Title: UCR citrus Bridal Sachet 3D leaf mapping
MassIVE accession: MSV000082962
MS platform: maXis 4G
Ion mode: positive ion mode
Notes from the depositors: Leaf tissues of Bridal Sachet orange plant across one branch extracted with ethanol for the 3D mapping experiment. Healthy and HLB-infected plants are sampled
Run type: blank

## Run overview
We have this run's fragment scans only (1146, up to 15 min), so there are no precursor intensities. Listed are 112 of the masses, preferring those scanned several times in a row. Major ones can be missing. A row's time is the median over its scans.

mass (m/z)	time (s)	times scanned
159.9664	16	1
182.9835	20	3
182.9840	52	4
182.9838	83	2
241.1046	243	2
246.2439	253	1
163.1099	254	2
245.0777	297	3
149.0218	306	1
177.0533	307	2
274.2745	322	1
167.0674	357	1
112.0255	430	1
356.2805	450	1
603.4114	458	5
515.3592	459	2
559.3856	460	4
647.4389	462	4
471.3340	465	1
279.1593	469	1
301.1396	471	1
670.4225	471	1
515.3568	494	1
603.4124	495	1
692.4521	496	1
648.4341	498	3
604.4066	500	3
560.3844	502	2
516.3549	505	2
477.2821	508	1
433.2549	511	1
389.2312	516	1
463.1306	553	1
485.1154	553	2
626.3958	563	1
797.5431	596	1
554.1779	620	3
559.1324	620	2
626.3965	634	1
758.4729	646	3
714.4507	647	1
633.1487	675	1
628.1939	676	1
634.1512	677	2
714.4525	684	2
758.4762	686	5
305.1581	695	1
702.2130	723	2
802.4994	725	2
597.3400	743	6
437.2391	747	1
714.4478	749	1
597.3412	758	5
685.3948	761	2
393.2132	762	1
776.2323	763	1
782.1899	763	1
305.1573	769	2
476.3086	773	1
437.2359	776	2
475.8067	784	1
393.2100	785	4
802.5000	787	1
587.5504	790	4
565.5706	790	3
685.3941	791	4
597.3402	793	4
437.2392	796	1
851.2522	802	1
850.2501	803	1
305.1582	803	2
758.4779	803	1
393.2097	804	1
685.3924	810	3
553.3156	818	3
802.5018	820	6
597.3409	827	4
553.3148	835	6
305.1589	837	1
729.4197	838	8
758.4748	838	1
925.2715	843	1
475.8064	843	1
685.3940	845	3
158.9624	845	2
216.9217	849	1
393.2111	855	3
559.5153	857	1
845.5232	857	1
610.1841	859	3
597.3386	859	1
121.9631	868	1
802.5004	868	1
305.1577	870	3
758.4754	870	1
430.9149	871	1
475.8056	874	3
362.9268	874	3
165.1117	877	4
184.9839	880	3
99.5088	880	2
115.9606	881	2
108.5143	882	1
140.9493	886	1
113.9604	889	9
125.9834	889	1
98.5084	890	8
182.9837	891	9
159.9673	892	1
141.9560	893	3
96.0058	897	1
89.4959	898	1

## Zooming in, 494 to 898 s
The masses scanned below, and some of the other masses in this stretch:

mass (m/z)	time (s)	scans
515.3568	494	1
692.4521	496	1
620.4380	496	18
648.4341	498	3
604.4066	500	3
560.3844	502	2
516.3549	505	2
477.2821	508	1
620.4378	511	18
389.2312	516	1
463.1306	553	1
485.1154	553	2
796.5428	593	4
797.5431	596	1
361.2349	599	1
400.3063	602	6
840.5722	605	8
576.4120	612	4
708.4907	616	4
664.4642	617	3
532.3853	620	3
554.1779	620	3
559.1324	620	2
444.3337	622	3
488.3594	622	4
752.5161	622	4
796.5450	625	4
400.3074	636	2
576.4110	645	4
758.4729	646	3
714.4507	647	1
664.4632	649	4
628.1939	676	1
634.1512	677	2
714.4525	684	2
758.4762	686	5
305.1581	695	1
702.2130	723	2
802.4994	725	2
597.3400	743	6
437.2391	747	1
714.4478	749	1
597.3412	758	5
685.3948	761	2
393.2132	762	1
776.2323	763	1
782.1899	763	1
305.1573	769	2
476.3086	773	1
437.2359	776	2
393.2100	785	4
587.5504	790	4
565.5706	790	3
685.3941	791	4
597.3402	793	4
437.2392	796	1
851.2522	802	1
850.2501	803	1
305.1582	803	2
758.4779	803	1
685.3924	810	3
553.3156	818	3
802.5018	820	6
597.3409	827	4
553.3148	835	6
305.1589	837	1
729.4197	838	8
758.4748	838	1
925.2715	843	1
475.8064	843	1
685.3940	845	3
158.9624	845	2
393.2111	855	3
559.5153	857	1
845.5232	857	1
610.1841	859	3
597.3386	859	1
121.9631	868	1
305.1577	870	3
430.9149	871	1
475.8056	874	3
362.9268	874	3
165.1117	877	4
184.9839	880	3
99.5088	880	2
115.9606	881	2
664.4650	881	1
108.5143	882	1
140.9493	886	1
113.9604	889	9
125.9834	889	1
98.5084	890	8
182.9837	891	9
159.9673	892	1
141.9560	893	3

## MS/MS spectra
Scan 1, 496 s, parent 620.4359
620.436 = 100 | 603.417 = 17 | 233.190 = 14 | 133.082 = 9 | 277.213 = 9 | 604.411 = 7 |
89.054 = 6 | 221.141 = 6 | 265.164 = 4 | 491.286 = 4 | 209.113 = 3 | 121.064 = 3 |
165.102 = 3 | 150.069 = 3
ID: Tentative composition C32H62NO10+. Estimated probability 0.57.
Fragment ions:
  265.164 C12H25O6+
  491.286 C24H43O10+
  620.436 precursor

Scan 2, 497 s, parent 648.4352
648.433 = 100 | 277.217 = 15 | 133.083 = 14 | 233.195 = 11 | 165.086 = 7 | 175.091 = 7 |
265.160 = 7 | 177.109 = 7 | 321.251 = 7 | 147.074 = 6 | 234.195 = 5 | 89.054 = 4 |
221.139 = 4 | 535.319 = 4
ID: Tentative composition C34H63O11+. What was isolated is the M+1 isotope of that ion.

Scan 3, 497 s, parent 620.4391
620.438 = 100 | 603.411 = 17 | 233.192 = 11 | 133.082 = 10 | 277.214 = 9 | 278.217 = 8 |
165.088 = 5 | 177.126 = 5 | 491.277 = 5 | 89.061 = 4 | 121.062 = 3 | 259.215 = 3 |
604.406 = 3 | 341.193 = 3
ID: Composition C32H62NO10+; not identified further. A better scan would help confirm this.

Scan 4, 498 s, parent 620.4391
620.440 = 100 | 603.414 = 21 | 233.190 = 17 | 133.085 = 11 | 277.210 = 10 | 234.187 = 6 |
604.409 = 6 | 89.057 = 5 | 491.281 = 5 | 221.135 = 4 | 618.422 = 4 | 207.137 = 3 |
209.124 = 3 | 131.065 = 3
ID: Composition C32H62NO10+; not identified further. A better scan would help confirm this.

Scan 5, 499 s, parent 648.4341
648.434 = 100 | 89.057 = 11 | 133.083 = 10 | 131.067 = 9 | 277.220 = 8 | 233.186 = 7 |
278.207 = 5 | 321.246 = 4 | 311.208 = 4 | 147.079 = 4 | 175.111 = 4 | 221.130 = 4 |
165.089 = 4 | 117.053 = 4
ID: Tentative composition C34H63O11+. What was isolated is the M+1 isotope of that ion.

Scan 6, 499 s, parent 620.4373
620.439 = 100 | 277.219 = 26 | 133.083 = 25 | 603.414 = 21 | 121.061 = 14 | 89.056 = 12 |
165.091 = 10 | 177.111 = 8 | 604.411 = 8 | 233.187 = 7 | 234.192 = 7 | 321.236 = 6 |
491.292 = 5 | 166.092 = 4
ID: Composition C32H62NO10+; not identified further. A better scan would help confirm this.

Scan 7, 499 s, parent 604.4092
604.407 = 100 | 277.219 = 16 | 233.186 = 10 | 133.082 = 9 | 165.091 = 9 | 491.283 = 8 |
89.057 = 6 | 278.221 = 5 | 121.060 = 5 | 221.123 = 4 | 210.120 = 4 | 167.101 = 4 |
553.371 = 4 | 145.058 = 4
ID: Tentative composition C28H62NO10S+. The call may need more than this one scan.

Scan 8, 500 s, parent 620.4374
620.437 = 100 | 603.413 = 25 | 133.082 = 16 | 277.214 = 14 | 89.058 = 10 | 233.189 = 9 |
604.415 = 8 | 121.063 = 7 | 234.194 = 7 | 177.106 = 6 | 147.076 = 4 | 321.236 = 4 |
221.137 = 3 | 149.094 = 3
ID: Likely formula C32H58O10 ([M+NH4]+, ion C32H62NO10+). Estimated probability 0.82.
Fragment ions:
  89.058 C4H9O2+
  221.137 C10H21O5+
  603.413 C32H59O10+ loss of NH3
  620.437 precursor
Chance of each structure for C32H58O10 [M+NH4]+:
  CCCCCCCCc1ccc(OCCOCCOCCOCCOCCOCCOCCOCCOCCO)cc1 (0.45)
  CC(C)CCCCCc1ccc(OCCOCCOCCOCCOCCOCCOCCOCCOCCO)cc1 (0.11)
  not listed (0.44)

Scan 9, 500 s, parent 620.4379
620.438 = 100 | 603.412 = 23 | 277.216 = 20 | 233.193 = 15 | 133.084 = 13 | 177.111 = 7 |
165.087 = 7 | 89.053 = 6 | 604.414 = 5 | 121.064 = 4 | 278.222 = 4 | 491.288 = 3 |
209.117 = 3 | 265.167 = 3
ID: [M+NH4]+ of C32H58O10; best candidate, uncertain: Igepal CA, CC(C)(C)CC(C)(C)c1ccc(OCCOCCOCCOCCOCCOCCOCCOCCOCCO)cc1. Estimated probability 0.56.
Fragment ions:
  209.117 C12H17O3+
  491.288 C24H43O10+
  603.412 C32H59O10+ loss of NH3
  620.438 precursor
Chance of each structure for C32H58O10 [M+NH4]+:
  Igepal CA, CC(C)(C)CC(C)(C)c1ccc(OCCOCCOCCOCCOCCOCCOCCOCCOCCO)cc1 (0.56)
  CCCCCCCCc1ccc(OCCOCCOCCOCCOCCOCCOCCOCCOCCO)cc1 (0.13)
  not listed (0.31)

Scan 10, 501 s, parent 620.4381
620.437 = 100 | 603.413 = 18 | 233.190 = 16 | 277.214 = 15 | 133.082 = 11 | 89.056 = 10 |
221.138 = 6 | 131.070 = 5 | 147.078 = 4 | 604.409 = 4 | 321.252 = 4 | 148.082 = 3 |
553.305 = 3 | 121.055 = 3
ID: Tentative composition C32H62NO10+. Estimated probability 0.57.
Fragment ions:
  131.070 C6H11O3+
  221.138 C10H21O5+
  603.413 C32H59O10+ loss of NH3
  620.437 precursor
Chance of each structure for C32H58O10 [M+NH4]+:
  CCCCCCCCc1ccc(OCCOCCOCCOCCOCCOCCOCCOCCOCCO)cc1 (0.37)
  not listed (0.63)

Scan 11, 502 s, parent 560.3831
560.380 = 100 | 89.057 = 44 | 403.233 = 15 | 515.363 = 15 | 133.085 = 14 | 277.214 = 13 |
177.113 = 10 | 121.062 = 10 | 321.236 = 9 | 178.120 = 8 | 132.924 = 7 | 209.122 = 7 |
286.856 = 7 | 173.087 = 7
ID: Tentative composition C29H54NO9+. A better scan would help confirm this.

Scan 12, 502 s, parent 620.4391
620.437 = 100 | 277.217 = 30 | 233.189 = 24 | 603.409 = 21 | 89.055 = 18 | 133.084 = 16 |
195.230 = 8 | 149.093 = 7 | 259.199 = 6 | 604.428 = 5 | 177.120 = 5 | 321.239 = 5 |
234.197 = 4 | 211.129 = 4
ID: Likely formula C32H58O10 ([M+NH4]+, ion C32H62NO10+). Estimated probability 0.74. Likely class: Phenol ethers.
Fragment ions:
  321.239 C20H33O3+
  603.409 C32H59O10+ loss of NH3
  620.437 precursor
Chance of each structure for C32H58O10 [M+NH4]+:
  CCCCCCCCc1ccc(OCCOCCOCCOCCOCCOCCOCCOCCOCCO)cc1 (0.48)
  CC(C)CCCCCc1ccc(OCCOCCOCCOCCOCCOCCOCCOCCOCCO)cc1 (0.09)
  not listed (0.43)

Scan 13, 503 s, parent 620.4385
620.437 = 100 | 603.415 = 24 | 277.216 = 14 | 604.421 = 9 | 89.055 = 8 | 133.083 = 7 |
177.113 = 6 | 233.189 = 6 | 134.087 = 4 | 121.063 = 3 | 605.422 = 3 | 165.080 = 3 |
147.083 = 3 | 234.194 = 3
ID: Composition C32H62NO10+; not identified further. A better scan would help confirm this.

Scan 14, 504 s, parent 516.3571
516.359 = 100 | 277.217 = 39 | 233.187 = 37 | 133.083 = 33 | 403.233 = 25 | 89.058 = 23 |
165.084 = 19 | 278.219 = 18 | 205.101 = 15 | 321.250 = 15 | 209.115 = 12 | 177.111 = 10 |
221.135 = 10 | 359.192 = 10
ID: Tentative composition C28H51O8+. What was isolated is the M+1 isotope of that ion.

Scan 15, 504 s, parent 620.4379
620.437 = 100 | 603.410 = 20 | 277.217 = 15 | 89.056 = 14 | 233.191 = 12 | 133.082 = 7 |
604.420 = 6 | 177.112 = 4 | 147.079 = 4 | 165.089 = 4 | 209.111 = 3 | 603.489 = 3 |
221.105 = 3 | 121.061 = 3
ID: [M+NH4]+ of C32H58O10; best candidate, uncertain: Igepal CA, CC(C)(C)CC(C)(C)c1ccc(OCCOCCOCCOCCOCCOCCOCCOCCOCCO)cc1. Estimated probability 0.55.
Fragment ions:
  147.079 C10H11O+
  603.410 C32H59O10+ loss of NH3
  620.437 precursor
Chance of each structure for C32H58O10 [M+NH4]+:
  Igepal CA, CC(C)(C)CC(C)(C)c1ccc(OCCOCCOCCOCCOCCOCCOCCOCCOCCO)cc1 (0.55)
  CCCCCCCCc1ccc(OCCOCCOCCOCCOCCOCCOCCOCCOCCO)cc1 (0.13)
  not listed (0.32)

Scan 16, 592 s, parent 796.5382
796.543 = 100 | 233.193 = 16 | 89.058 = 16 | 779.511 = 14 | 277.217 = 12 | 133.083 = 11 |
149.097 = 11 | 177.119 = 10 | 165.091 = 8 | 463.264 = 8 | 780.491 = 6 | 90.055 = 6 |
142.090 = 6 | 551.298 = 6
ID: Tentative composition C40H78NO14+. A better scan would help confirm this.

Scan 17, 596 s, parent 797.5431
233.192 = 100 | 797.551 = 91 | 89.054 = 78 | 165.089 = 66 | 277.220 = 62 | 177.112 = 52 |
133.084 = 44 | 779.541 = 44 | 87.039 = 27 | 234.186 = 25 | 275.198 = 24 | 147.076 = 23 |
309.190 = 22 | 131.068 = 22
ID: Tentative composition C40H78NO14+. What was isolated is the M+1 isotope of that ion.

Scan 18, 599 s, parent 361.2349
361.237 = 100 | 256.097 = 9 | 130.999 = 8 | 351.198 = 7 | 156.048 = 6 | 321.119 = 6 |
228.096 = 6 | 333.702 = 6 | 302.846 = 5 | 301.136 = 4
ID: Tentative composition C22H33O4+. A better scan would help confirm this.

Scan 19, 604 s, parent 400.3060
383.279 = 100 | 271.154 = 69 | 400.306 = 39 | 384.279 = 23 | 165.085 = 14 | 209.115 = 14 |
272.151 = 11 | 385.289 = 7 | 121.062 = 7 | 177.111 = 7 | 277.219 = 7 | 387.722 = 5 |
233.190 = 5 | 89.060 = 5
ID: Composition C22H42NO5+; not identified further. A better scan would help confirm this. Estimated probability 0.95.
Fragment ions:
  209.115 C12H17O3+
  271.154 C14H23O5+
  383.279 C22H39O5+ loss of NH3
  400.306 precursor

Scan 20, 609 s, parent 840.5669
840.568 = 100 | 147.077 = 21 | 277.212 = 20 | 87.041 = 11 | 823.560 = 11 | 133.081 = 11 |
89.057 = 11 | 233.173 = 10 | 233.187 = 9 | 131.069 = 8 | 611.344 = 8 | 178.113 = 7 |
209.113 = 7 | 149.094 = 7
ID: Tentative composition C42H82NO15+. The call may need more than this one scan.

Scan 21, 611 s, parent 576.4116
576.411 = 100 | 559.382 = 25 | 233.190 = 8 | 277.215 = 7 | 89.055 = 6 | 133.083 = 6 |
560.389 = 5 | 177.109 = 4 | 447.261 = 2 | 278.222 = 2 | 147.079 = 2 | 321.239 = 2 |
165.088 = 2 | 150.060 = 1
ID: Likely Anapoe-X-114, CC(C)(C)CC(C)(C)c1ccc(OCCOCCOCCOCCOCCOCCOCCOCCO)cc1 (C30H54O9, [M+NH4]+). Estimated probability 0.74.
Fragment ions:
  147.079 C10H11O+
  447.261 C22H39O9+
  559.382 C30H55O9+ loss of NH3
  576.411 precursor
Chance of each structure for C30H54O9 [M+NH4]+:
  Anapoe-X-114, CC(C)(C)CC(C)(C)c1ccc(OCCOCCOCCOCCOCCOCCOCCOCCO)cc1 (0.74)
  CCCCCCCCc1ccc(OCCOCCOCCOCCOCCOCCOCCOCCO)cc1 (0.04)
  not listed (0.22)

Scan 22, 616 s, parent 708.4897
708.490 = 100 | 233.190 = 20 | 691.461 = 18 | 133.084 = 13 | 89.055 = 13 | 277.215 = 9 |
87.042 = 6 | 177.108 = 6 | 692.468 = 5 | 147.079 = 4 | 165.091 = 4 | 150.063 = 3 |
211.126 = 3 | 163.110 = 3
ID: Tentative composition C36H70NO12+. Estimated probability 0.54.
Fragment ions:
  147.079 C10H11O+
  163.110 C11H15O+
  691.461 C36H67O12+ loss of NH3
  708.490 precursor
Chance of each structure for C36H66O12 [M+NH4]+:
  Octoxynol-11, CC(C)(C)CC(C)(C)c1ccc(OCCOCCOCCOCCOCCOCCOCCOCCOCCOCCOCCO)cc1 (0.20)
  CCCCCCCCc1ccc(OCCOCCOCCOCCOCCOCCOCCOCCOCCOCCOCCO)cc1 (0.07)
  not listed (0.73)

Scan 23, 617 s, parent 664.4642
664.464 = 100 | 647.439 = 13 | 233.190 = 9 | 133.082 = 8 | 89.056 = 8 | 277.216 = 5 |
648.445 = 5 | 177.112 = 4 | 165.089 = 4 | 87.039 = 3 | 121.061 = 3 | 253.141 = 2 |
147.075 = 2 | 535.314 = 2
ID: [M+NH4]+ of C34H62O11; best candidate, uncertain: Oxtoxynol-10, CC(C)(C)CC(C)(C)c1ccc(OCCOCCOCCOCCOCCOCCOCCOCCOCCOCCO)cc1. Estimated probability 0.58.
Fragment ions:
  253.141 C14H21O4+
  535.314 C26H47O11+
  647.439 C34H63O11+ loss of NH3
  664.464 precursor
Chance of each structure for C34H62O11 [M+NH4]+:
  Oxtoxynol-10, CC(C)(C)CC(C)(C)c1ccc(OCCOCCOCCOCCOCCOCCOCCOCCOCCOCCO)cc1 (0.58)
  CCCCCCCCc1ccc(OCCOCCOCCOCCOCCOCCOCCOCCOCCOCCO)cc1 (0.10)
  CCCCCC(C)(C)c1ccc(OCCOCCOCCOCCOCCOCCOCCOCCOCCOCCO)cc1 (0.04)
  not listed (0.28)

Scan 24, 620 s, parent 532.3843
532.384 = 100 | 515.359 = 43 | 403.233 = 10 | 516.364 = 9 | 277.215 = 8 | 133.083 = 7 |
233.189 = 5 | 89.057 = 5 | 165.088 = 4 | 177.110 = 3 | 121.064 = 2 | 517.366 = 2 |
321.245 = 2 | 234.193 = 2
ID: Likely CC(C)(C)CC(C)(C)c1ccc(OCCOCCOCCOCCOCCOCCOCCO)cc1 (C28H50O8, [M+NH4]+). Estimated probability 0.75.
Fragment ions:
  403.233 C20H35O8+
  515.359 C28H51O8+ loss of NH3
  532.384 precursor
Chance of each structure for C28H50O8 [M+NH4]+:
  CC(C)(C)CC(C)(C)c1ccc(OCCOCCOCCOCCOCCOCCOCCO)cc1 (0.75)
  CCCCCC(C)(C)c1ccc(OCCOCCOCCOCCOCCOCCOCCO)cc1 (0.04)
  not listed (0.21)

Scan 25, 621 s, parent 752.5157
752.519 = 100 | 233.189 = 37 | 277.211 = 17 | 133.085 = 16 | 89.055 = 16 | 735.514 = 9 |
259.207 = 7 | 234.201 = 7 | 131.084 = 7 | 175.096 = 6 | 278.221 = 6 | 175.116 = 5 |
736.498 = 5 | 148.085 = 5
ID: Tentative composition C38H74NO13+. Estimated probability 0.54.
Fragment ions:
  131.084 C10H11+
  175.096 C8H15O4+
  752.519 precursor

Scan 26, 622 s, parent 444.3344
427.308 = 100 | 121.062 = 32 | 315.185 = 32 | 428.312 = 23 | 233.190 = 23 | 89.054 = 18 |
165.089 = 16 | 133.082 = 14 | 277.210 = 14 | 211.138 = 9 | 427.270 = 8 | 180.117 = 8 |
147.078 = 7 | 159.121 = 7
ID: Composition C24H46NO6+; not identified further. A better scan would help confirm this.

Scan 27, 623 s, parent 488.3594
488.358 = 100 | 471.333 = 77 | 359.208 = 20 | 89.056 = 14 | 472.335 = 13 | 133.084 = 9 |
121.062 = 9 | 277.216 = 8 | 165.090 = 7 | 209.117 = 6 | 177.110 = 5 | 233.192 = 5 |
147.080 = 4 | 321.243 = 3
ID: Likely CC(C)(C)CC(C)(C)c1ccc(OCCOCCOCCOCCOCCOCCO)cc1 (C26H46O7, [M+NH4]+). Estimated probability 0.76.
Fragment ions:
  147.080 C10H11O+
  209.117 C12H17O3+
  359.208 C18H31O7+
  471.333 C26H47O7+ loss of NH3
  488.358 precursor
Chance of each structure for C26H46O7 [M+NH4]+:
  CC(C)(C)CC(C)(C)c1ccc(OCCOCCOCCOCCOCCOCCO)cc1 (0.76)
  not listed (0.24)

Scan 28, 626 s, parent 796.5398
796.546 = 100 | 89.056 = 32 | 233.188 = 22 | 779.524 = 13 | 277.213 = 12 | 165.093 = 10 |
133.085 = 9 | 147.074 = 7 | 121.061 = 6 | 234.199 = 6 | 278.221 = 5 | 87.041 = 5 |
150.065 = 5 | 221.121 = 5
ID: Tentative composition C40H78NO14+. A better scan would help confirm this.

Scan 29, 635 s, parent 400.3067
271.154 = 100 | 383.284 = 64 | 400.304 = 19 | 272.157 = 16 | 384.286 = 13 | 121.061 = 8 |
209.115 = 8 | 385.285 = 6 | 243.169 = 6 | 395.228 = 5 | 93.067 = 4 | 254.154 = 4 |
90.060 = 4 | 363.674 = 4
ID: [M+NH4]+ of C22H38O5; best candidate, uncertain: Triton X-45(n=4), CC(C)(C)CC(C)(C)c1ccc(OCCOCCOCCOCCO)cc1. Estimated probability 0.52. Likely class: Benzene and substituted derivatives. A better scan would help confirm this.
Fragment ions:
  209.115 C12H17O3+
  271.154 C14H23O5+
  400.304 precursor
Chance of each structure for C22H38O5 [M+NH4]+:
  Triton X-45(n=4), CC(C)(C)CC(C)(C)c1ccc(OCCOCCOCCOCCO)cc1 (0.52)
  not listed (0.48)

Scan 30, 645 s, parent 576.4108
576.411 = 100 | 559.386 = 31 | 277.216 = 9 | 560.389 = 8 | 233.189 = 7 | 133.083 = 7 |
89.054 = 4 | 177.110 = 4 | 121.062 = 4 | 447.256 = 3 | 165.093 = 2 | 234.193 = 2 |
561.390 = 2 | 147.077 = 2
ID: Likely Anapoe-X-114, CC(C)(C)CC(C)(C)c1ccc(OCCOCCOCCOCCOCCOCCOCCOCCO)cc1 (C30H54O9, [M+NH4]+). Estimated probability 0.74.
Fragment ions:
  447.256 C22H39O9+
  559.386 C30H55O9+ loss of NH3
  576.411 precursor
Chance of each structure for C30H54O9 [M+NH4]+:
  Anapoe-X-114, CC(C)(C)CC(C)(C)c1ccc(OCCOCCOCCOCCOCCOCCOCCOCCO)cc1 (0.74)
  CCCCCCCCc1ccc(OCCOCCOCCOCCOCCOCCOCCOCCO)cc1 (0.04)
  not listed (0.22)

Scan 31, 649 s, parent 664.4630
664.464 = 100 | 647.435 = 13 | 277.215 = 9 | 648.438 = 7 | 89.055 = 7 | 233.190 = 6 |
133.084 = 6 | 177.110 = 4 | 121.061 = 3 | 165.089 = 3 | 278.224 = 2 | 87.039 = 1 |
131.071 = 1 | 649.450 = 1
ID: [M+NH4]+ of C34H62O11; best candidate, uncertain: Oxtoxynol-10, CC(C)(C)CC(C)(C)c1ccc(OCCOCCOCCOCCOCCOCCOCCOCCOCCOCCO)cc1. Estimated probability 0.59.
Fragment ions:
  131.071 C6H11O3+
  647.435 C34H63O11+ loss of NH3
  664.464 precursor
Chance of each structure for C34H62O11 [M+NH4]+:
  Oxtoxynol-10, CC(C)(C)CC(C)(C)c1ccc(OCCOCCOCCOCCOCCOCCOCCOCCOCCOCCO)cc1 (0.59)
  CCCCCCCCc1ccc(OCCOCCOCCOCCOCCOCCOCCOCCOCCOCCO)cc1 (0.10)
  CCCCCC(C)(C)c1ccc(OCCOCCOCCOCCOCCOCCOCCOCCOCCOCCO)cc1 (0.04)
  not listed (0.27)

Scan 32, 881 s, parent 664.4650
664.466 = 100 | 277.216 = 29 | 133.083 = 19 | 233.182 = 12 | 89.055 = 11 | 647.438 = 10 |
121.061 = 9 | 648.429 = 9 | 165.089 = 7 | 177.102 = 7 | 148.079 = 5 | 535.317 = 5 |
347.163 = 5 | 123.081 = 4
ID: Tentative composition C34H66NO11+. A better scan would help confirm this.

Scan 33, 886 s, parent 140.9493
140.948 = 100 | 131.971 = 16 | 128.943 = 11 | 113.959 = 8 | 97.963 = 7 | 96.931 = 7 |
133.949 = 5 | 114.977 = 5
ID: Reads as inorganic or metal-containing ion. A better scan would help confirm this. Estimated probability 0.73.

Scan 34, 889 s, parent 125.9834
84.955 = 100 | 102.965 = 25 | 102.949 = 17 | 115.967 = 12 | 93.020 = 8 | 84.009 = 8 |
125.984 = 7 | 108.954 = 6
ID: Reads as inorganic or metal-containing ion. Estimated probability 0.80.

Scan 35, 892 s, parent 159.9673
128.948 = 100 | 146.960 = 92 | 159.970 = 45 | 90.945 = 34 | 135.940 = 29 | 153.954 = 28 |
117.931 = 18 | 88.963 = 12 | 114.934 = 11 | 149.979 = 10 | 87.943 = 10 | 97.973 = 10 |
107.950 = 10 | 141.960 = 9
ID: Reads as inorganic or metal-containing ion. Estimated probability 0.80.

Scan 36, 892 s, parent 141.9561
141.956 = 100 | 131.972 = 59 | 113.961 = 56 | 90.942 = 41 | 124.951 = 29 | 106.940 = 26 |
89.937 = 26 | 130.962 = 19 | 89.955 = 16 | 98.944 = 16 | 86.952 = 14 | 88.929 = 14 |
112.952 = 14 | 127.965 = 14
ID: Reads as inorganic or metal-containing ion. Estimated probability 0.80.

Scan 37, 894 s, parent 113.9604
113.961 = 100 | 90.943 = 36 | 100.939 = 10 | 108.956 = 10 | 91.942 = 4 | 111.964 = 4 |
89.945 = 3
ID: Reads as inorganic or metal-containing ion. Estimated probability 0.80.

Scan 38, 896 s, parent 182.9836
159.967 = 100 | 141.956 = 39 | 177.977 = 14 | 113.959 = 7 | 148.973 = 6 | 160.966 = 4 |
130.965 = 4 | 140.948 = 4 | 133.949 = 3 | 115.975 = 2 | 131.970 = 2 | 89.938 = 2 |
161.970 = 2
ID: Reads as inorganic or metal-containing ion. Estimated probability 0.80.

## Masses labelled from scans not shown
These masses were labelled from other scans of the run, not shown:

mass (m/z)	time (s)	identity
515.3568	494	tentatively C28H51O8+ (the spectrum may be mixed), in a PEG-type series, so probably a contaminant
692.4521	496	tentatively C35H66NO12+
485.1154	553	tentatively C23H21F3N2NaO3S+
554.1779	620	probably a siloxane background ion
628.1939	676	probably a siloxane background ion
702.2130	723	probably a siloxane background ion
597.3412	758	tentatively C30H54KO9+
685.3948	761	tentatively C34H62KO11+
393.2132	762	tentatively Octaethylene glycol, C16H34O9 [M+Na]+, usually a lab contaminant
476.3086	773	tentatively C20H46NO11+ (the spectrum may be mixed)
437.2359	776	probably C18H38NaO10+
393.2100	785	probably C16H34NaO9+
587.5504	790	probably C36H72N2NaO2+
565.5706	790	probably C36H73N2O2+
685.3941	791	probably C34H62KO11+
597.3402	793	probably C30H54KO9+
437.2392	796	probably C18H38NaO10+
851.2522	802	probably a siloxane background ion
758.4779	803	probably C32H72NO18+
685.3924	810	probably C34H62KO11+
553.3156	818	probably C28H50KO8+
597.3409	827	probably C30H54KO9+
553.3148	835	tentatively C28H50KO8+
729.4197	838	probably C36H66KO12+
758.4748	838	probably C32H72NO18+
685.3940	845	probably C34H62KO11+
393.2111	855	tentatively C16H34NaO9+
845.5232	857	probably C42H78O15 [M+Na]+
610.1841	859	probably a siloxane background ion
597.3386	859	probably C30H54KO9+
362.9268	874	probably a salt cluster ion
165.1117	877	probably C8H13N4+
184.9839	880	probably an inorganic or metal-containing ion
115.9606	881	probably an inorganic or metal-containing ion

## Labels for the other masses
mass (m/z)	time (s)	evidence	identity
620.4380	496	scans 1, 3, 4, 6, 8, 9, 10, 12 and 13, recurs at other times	tentatively Igepal CA, C32H58O10 [M+NH4]+, usually a lab contaminant (perhaps background, or a peak's tail)
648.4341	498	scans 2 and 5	perhaps an isotope peak of C34H63O11+
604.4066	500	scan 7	tentatively C28H62NO10S+
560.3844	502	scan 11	tentatively C29H54NO9+
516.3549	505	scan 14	perhaps an isotope peak of C28H51O8+
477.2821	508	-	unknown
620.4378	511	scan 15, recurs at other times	tentatively Igepal CA, C32H58O10 [M+NH4]+, usually a lab contaminant (perhaps background, or a peak's tail)
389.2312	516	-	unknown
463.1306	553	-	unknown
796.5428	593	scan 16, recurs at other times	tentatively C40H78NO14+ (perhaps background, or a peak's tail)
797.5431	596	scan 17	perhaps an isotope peak of C40H78NO14+
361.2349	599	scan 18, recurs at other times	tentatively C22H33O4+ (perhaps background, or a peak's tail)
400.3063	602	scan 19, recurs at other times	probably C22H42NO5+ (perhaps background, or a peak's tail)
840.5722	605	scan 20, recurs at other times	tentatively C42H82NO15+ (perhaps background, or a peak's tail)
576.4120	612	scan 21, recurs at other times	likely Anapoe-X-114, C30H54O9 [M+NH4]+, usually a lab contaminant (perhaps background, or a peak's tail)
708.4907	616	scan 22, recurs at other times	tentatively C36H70NO12+ (perhaps background, or a peak's tail)
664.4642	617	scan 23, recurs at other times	tentatively Oxtoxynol-10, C34H62O11 [M+NH4]+, usually a lab contaminant (perhaps background, or a peak's tail)
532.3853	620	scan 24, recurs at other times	likely CC(C)(C)CC(C)(C)c1ccc(OCCOCCOCCOCCOCCOCCOCCO)cc1, C28H50O8 [M+NH4]+, usually a lab contaminant (perhaps background, or a peak's tail)
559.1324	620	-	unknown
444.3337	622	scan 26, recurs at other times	probably C24H46NO6+ (perhaps background, or a peak's tail)
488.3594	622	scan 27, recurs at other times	likely CC(C)(C)CC(C)(C)c1ccc(OCCOCCOCCOCCOCCOCCO)cc1, C26H46O7 [M+NH4]+, usually a lab contaminant (perhaps background, or a peak's tail)
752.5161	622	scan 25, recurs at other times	tentatively C38H74NO13+ (perhaps background, or a peak's tail)
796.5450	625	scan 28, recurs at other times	tentatively C40H78NO14+ (perhaps background, or a peak's tail)
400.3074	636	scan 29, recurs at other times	tentatively Triton X-45(n=4), C22H38O5 [M+NH4]+, usually a lab contaminant (perhaps background, or a peak's tail)
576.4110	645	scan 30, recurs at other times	likely Anapoe-X-114, C30H54O9 [M+NH4]+, usually a lab contaminant (perhaps background, or a peak's tail)
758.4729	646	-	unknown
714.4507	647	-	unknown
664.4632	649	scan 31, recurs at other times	tentatively Oxtoxynol-10, C34H62O11 [M+NH4]+, usually a lab contaminant (perhaps background, or a peak's tail)
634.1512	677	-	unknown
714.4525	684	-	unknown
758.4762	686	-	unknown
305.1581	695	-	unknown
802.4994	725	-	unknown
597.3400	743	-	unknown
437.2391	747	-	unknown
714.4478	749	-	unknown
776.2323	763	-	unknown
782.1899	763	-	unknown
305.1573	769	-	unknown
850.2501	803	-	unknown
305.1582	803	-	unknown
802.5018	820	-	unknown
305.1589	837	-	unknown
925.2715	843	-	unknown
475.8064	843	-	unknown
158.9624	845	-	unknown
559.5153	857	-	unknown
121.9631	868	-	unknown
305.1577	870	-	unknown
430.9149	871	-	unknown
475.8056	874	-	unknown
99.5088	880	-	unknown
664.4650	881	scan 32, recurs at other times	tentatively C34H66NO11+ (perhaps background, or a peak's tail)
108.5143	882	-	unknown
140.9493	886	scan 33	probably an inorganic or metal-containing ion
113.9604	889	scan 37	probably an inorganic or metal-containing ion
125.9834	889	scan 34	probably an inorganic or metal-containing ion
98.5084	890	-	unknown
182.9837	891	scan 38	probably an inorganic or metal-containing ion
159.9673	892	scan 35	probably an inorganic or metal-containing ion
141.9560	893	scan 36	probably an inorganic or metal-containing ion